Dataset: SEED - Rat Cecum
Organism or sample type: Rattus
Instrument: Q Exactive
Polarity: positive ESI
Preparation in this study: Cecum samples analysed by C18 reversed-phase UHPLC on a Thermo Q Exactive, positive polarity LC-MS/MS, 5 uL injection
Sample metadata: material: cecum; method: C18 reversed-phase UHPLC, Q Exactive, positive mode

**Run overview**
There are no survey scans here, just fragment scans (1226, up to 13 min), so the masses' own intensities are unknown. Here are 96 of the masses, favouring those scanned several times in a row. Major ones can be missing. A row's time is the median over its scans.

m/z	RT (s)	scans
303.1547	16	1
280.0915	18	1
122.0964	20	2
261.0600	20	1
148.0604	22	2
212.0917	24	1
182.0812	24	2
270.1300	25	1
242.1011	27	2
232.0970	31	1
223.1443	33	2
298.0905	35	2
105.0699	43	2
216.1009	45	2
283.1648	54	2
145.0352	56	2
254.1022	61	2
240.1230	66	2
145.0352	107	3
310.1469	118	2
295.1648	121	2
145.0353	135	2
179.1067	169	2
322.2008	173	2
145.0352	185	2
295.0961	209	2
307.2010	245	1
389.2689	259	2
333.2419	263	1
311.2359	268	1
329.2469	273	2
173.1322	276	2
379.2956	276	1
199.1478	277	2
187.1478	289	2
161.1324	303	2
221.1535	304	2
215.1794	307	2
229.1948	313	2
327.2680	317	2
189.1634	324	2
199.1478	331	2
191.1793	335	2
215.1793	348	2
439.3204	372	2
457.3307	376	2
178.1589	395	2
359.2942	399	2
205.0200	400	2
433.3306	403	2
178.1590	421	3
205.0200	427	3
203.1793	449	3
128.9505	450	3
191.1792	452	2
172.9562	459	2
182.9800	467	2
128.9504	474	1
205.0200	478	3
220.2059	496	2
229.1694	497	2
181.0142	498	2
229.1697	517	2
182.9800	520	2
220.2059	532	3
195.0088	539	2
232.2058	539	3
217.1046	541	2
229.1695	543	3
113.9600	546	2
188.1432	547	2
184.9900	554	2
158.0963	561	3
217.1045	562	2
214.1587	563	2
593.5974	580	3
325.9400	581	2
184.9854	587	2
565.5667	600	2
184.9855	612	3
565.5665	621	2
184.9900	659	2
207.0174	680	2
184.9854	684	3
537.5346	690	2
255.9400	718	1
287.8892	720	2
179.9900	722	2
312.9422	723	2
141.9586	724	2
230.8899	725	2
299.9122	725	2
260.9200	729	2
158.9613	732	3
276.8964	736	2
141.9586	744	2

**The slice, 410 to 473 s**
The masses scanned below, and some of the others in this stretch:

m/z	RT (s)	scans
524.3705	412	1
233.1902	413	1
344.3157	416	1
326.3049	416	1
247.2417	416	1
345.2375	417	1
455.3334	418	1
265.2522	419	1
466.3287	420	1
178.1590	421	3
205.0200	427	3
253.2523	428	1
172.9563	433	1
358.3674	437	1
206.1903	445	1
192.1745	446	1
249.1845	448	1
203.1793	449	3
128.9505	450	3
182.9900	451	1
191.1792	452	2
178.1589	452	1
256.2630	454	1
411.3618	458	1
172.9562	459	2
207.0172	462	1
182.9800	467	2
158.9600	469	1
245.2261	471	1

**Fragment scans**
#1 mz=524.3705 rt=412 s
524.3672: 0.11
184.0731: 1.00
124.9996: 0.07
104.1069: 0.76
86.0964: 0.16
Fragments are those of a lysophosphatidylcholine. Mass fits LPC 18:0, C26H54NO7P, as [M+H]+.
Annotated peaks:
524.3672: precursor
184.0731: C5H15NO4P+
124.9996: C2H6O4P+
104.1069: C5H14NO+
86.0964: C5H12N+

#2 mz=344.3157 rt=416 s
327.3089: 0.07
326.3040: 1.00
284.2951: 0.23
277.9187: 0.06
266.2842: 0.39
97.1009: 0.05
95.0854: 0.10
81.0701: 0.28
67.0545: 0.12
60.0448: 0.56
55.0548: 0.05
Lipid Cer 20:0;O2 (C20H41NO3, [M+H]+); chains and positions are not fixed.
Annotated peaks:
326.3040: C20H40NO2+ (loss of H2O)
284.2951: C18H38NO+ (loss of C2H4O2)
266.2842: C18H36N+ (loss of C2H6O3)
97.1009: C7H13+
95.0854: C7H11+
81.0701: C6H9+
67.0545: C5H7+
60.0448: C2H6NO+
55.0548: C4H7+

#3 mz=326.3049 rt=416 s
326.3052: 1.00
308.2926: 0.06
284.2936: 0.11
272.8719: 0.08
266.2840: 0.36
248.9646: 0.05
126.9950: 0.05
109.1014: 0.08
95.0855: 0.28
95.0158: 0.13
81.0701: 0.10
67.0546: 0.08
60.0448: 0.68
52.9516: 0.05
Comes out with scan 2, and together they fit one molecule, C20H41NO3, as [M+H]+ there and [M+H-H2O]+ here. The ion is then C20H40NO2+.
Annotated peaks:
326.3052: precursor
284.2936: C18H38NO+ (loss of C2H2O)
266.2840: C18H36N+ (loss of C2H4O2)
109.1014: C8H13+
95.0855: C7H11+
81.0701: C6H9+
67.0546: C5H7+
60.0448: C2H6NO+

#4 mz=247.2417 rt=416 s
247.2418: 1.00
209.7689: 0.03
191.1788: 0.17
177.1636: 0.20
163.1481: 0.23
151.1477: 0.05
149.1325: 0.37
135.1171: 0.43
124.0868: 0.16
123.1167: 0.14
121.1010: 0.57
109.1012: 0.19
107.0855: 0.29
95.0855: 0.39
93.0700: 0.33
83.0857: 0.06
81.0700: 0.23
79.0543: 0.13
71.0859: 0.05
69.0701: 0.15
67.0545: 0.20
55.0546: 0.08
Ion formula C18H31+; adduct and structure open.
Annotated peaks:
247.2418: precursor
191.1788: C14H23+ (loss of C4H8)
177.1636: C13H21+ (loss of C5H10)
163.1481: C12H19+ (loss of C6H12)
151.1477: C11H19+ (loss of C7H12)
149.1325: C11H17+ (loss of C7H14)
135.1171: C10H15+ (loss of C8H16)
123.1167: C9H15+ (loss of C9H16)
121.1010: C9H13+ (loss of C9H18)
109.1012: C8H13+ (loss of C10H18)
107.0855: C8H11+ (loss of C10H20)
95.0855: C7H11+ (loss of C11H20)
93.0700: C7H9+ (loss of C11H22)
83.0857: C6H11+ (loss of C12H20)
81.0700: C6H9+ (loss of C12H22)
79.0543: C6H7+ (loss of C12H24)
71.0859: C5H11+ (loss of C13H20)
69.0701: C5H9+ (loss of C13H22)
67.0545: C5H7+ (loss of C13H24)
55.0546: C4H7+ (loss of C14H24)

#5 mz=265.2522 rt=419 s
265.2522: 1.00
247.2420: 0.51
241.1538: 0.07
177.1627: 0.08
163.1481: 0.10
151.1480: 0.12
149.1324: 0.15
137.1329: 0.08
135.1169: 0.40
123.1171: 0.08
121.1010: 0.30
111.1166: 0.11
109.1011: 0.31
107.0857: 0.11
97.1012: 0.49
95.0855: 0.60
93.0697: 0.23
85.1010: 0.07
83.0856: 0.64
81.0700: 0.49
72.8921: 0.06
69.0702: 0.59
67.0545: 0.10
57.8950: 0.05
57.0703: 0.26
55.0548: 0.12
FA 18:1, C18H34O2, [M+H-H2O]+ (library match). Class: fatty acid.
Annotated peaks:
265.2522: precursor
247.2420: C18H31+ (loss of H2O)
177.1627: C13H21+ (loss of C5H12O)
163.1481: C12H19+ (loss of C6H14O)
151.1480: C11H19+ (loss of C7H14O)
149.1324: C11H17+ (loss of C7H16O)
137.1329: C10H17+ (loss of C8H16O)
135.1169: C10H15+ (loss of C8H18O)
123.1171: C9H15+ (loss of C9H18O)
121.1010: C9H13+ (loss of C9H20O)
111.1166: C8H15+ (loss of C10H18O)
109.1011: C8H13+ (loss of C10H20O)
107.0857: C8H11+ (loss of C10H22O)
97.1012: C7H13+ (loss of C11H20O)
95.0855: C7H11+ (loss of C11H22O)
93.0697: C7H9+ (loss of C11H24O)
85.1010: C6H13+ (loss of C12H20O)
83.0856: C6H11+ (loss of C12H22O)
81.0700: C6H9+ (loss of C12H24O)
69.0702: C5H9+ (loss of C13H24O)
67.0545: C5H7+ (loss of C13H26O)
57.0703: C4H9+
55.0548: C4H7+

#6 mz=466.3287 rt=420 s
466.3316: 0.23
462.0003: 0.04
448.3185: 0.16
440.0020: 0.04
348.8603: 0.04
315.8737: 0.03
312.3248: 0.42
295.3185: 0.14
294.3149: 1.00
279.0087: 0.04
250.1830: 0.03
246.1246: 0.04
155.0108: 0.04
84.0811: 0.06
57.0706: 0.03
C23H49NO6P+; most likely C23H48NO6P as [M+H]+. No structure assigned. Class: Glycerophospholipids.
Candidates for C23H48NO6P [M+H]+, with the chance of each:
9% CCCCCCCCC=CCCCCCCCCNCCOP(=O)(O)OCC(O)CO (in silico)
91% none of these
Annotated peaks:
466.3316: precursor
448.3185: C23H47NO5P+ (loss of H2O)
312.3248: C20H42NO+ (loss of C3H7O5P)
294.3149: C20H40N+ (loss of C3H9O6P)
246.1246: C11H21NO3P+
155.0108: C3H8O5P+
84.0811: C5H10N+

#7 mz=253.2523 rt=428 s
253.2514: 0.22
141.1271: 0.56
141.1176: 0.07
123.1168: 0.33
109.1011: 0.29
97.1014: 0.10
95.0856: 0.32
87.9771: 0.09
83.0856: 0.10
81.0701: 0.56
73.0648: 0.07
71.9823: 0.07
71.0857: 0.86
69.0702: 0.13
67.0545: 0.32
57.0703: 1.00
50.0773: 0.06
Ion formula C17H33O+; adduct and structure open. Class: Fatty Acyls.
Annotated peaks:
253.2514: precursor
141.1271: C9H17O+ (loss of C8H16)
123.1168: C9H15+ (loss of C8H18O)
109.1011: C8H13+ (loss of C9H20O)
97.1014: C7H13+ (loss of C10H20O)
95.0856: C7H11+ (loss of C10H22O)
83.0856: C6H11+ (loss of C11H22O)
81.0701: C6H9+ (loss of C11H24O)
73.0648: C4H9O+ (loss of C13H24)
71.0857: C5H11+ (loss of C12H22O)
69.0702: C5H9+ (loss of C12H24O)
67.0545: C5H7+ (loss of C12H26O)
57.0703: C4H9+ (loss of C13H24O)

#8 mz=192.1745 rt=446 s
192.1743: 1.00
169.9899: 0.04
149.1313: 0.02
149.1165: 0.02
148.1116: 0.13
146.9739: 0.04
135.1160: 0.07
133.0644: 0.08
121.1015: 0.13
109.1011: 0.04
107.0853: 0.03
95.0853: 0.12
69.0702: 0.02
Ion formula C13H22N+; adduct and structure open.
Annotated peaks:
192.1743: precursor
148.1116: C10H14N+ (loss of C3H8)
135.1160: C10H15+ (loss of C3H7N)
121.1015: C9H13+ (loss of C4H9N)
109.1011: C8H13+ (loss of C5H9N)
107.0853: C8H11+ (loss of C5H11N)
95.0853: C7H11+ (loss of C6H11N)
69.0702: C5H9+ (loss of C8H13N)

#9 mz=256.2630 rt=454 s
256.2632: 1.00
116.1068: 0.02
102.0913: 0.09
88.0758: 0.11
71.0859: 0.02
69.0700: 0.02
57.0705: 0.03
C16H33NO, [M+H]+: Palmitamide or an isomer (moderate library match). CCCCCCCCCCCCCCCC(N)=O Shorthand FA 16:0 amide. The spectrum does not place double bonds or branches. Class: Lipids and lipid-like molecules > Fatty Acyls.
Annotated peaks:
256.2632: precursor
116.1068: C6H14NO+ (loss of C10H20)
102.0913: C5H12NO+ (loss of C11H22)
88.0758: C4H10NO+ (loss of C12H24)
71.0859: C5H11+ (loss of C11H23NO)
69.0700: C5H9+ (loss of C11H25NO)
57.0705: C4H9+ (loss of C12H25NO)

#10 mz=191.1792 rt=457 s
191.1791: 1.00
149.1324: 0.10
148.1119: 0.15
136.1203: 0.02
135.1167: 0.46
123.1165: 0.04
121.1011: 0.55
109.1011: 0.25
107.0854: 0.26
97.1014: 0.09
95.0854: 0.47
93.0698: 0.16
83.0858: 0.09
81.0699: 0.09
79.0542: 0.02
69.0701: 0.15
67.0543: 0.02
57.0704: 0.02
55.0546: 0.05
Ion formula C14H23+; adduct and structure open.
Annotated peaks:
191.1791: precursor
149.1324: C11H17+ (loss of C3H6)
135.1167: C10H15+ (loss of C4H8)
123.1165: C9H15+ (loss of C5H8)
121.1011: C9H13+ (loss of C5H10)
109.1011: C8H13+ (loss of C6H10)
107.0854: C8H11+ (loss of C6H12)
97.1014: C7H13+ (loss of C7H10)
95.0854: C7H11+ (loss of C7H12)
93.0698: C7H9+ (loss of C7H14)
83.0858: C6H11+ (loss of C8H12)
81.0699: C6H9+ (loss of C8H14)
79.0542: C6H7+ (loss of C8H16)
69.0701: C5H9+ (loss of C9H14)
55.0546: C4H7+ (loss of C10H16)

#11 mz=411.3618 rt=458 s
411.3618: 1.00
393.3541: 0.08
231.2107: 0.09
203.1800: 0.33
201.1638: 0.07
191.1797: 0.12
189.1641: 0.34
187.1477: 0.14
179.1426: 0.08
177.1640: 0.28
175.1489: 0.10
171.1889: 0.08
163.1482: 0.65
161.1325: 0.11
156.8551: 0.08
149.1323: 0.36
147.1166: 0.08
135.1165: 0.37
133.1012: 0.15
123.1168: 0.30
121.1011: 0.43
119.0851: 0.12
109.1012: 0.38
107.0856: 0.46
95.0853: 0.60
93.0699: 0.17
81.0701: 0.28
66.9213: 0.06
Ion formula C29H47O+; adduct and structure open. Class: Prenol lipids.
Annotated peaks:
411.3618: precursor
231.2107: C17H27+ (loss of C12H20O)
203.1800: C15H23+
201.1638: C15H21+
191.1797: C14H23+
189.1641: C14H21+
187.1477: C14H19+
179.1426: C12H19O+
177.1640: C13H21+
175.1489: C13H19+
163.1482: C12H19+
161.1325: C12H17+
149.1323: C11H17+
147.1166: C11H15+
135.1165: C10H15+
133.1012: C10H13+
123.1168: C9H15+
121.1011: C9H13+
119.0851: C9H11+
109.1012: C8H13+
107.0856: C8H11+
95.0853: C7H11+
93.0699: C7H9+
81.0701: C6H9+

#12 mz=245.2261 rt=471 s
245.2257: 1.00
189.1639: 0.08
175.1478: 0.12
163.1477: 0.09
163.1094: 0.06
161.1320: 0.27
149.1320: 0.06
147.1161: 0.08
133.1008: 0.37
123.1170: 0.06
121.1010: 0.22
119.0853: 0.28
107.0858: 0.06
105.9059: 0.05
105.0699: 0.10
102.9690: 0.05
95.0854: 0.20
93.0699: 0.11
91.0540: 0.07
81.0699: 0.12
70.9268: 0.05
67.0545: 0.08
Ion formula C18H29+; adduct and structure open.
Annotated peaks:
245.2257: precursor
189.1639: C14H21+ (loss of C4H8)
175.1478: C13H19+ (loss of C5H10)
163.1477: C12H19+ (loss of C6H10)
161.1320: C12H17+ (loss of C6H12)
149.1320: C11H17+ (loss of C7H12)
147.1161: C11H15+ (loss of C7H14)
133.1008: C10H13+ (loss of C8H16)
123.1170: C9H15+ (loss of C9H14)
121.1010: C9H13+ (loss of C9H16)
119.0853: C9H11+ (loss of C9H18)
107.0858: C8H11+ (loss of C10H18)
105.0699: C8H9+ (loss of C10H20)
95.0854: C7H11+ (loss of C11H18)
93.0699: C7H9+ (loss of C11H20)
91.0540: C7H7+ (loss of C11H22)
81.0699: C6H9+ (loss of C12H20)
67.0545: C5H7+ (loss of C13H22)

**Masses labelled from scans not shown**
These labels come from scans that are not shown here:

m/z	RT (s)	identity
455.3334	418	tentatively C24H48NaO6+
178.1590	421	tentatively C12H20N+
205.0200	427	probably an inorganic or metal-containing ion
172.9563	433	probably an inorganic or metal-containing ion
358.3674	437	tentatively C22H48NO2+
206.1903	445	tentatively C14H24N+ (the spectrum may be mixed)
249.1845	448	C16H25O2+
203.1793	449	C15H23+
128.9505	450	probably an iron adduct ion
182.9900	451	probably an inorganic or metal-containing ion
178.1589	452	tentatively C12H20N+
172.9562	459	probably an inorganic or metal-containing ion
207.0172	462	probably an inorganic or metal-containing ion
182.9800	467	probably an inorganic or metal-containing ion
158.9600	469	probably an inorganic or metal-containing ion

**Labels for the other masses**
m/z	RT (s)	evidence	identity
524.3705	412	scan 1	LPC 18:0, C26H54NO7P [M+H]+
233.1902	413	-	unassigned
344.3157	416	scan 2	Cer 20:0;O2, C20H41NO3 [M+H]+
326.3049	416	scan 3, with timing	probably [M+H-H2O]+ of the molecule that gives 344.3157 (Cer 20:0;O2)
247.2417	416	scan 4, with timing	probably [M+H-2H2O]+ of the molecule that gives 265.2522 (putatively FA 18:1)
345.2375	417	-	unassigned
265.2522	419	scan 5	putatively FA 18:1, C18H34O2 [M+H-H2O]+
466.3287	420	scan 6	probably C23H48NO6P [M+H]+
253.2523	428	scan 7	C17H33O+
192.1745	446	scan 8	C13H22N+
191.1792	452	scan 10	C14H23+
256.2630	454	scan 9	tentatively Palmitamide or an isomer, C16H33NO [M+H]+, usually a lab contaminant
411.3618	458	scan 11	C29H47O+
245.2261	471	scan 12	C18H29+

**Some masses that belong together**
- At 416 s, 2 masses probably come from one molecule, Cer 20:0;O2 (C20H41NO3): 344.3157 [M+H]+ and 326.3049 [M+H-H2O]+.
- At 419 s, 2 masses probably come from one molecule, putatively FA 18:1 (C18H34O2): 265.2522 [M+H-H2O]+ and 247.2417 [M+H-2H2O]+.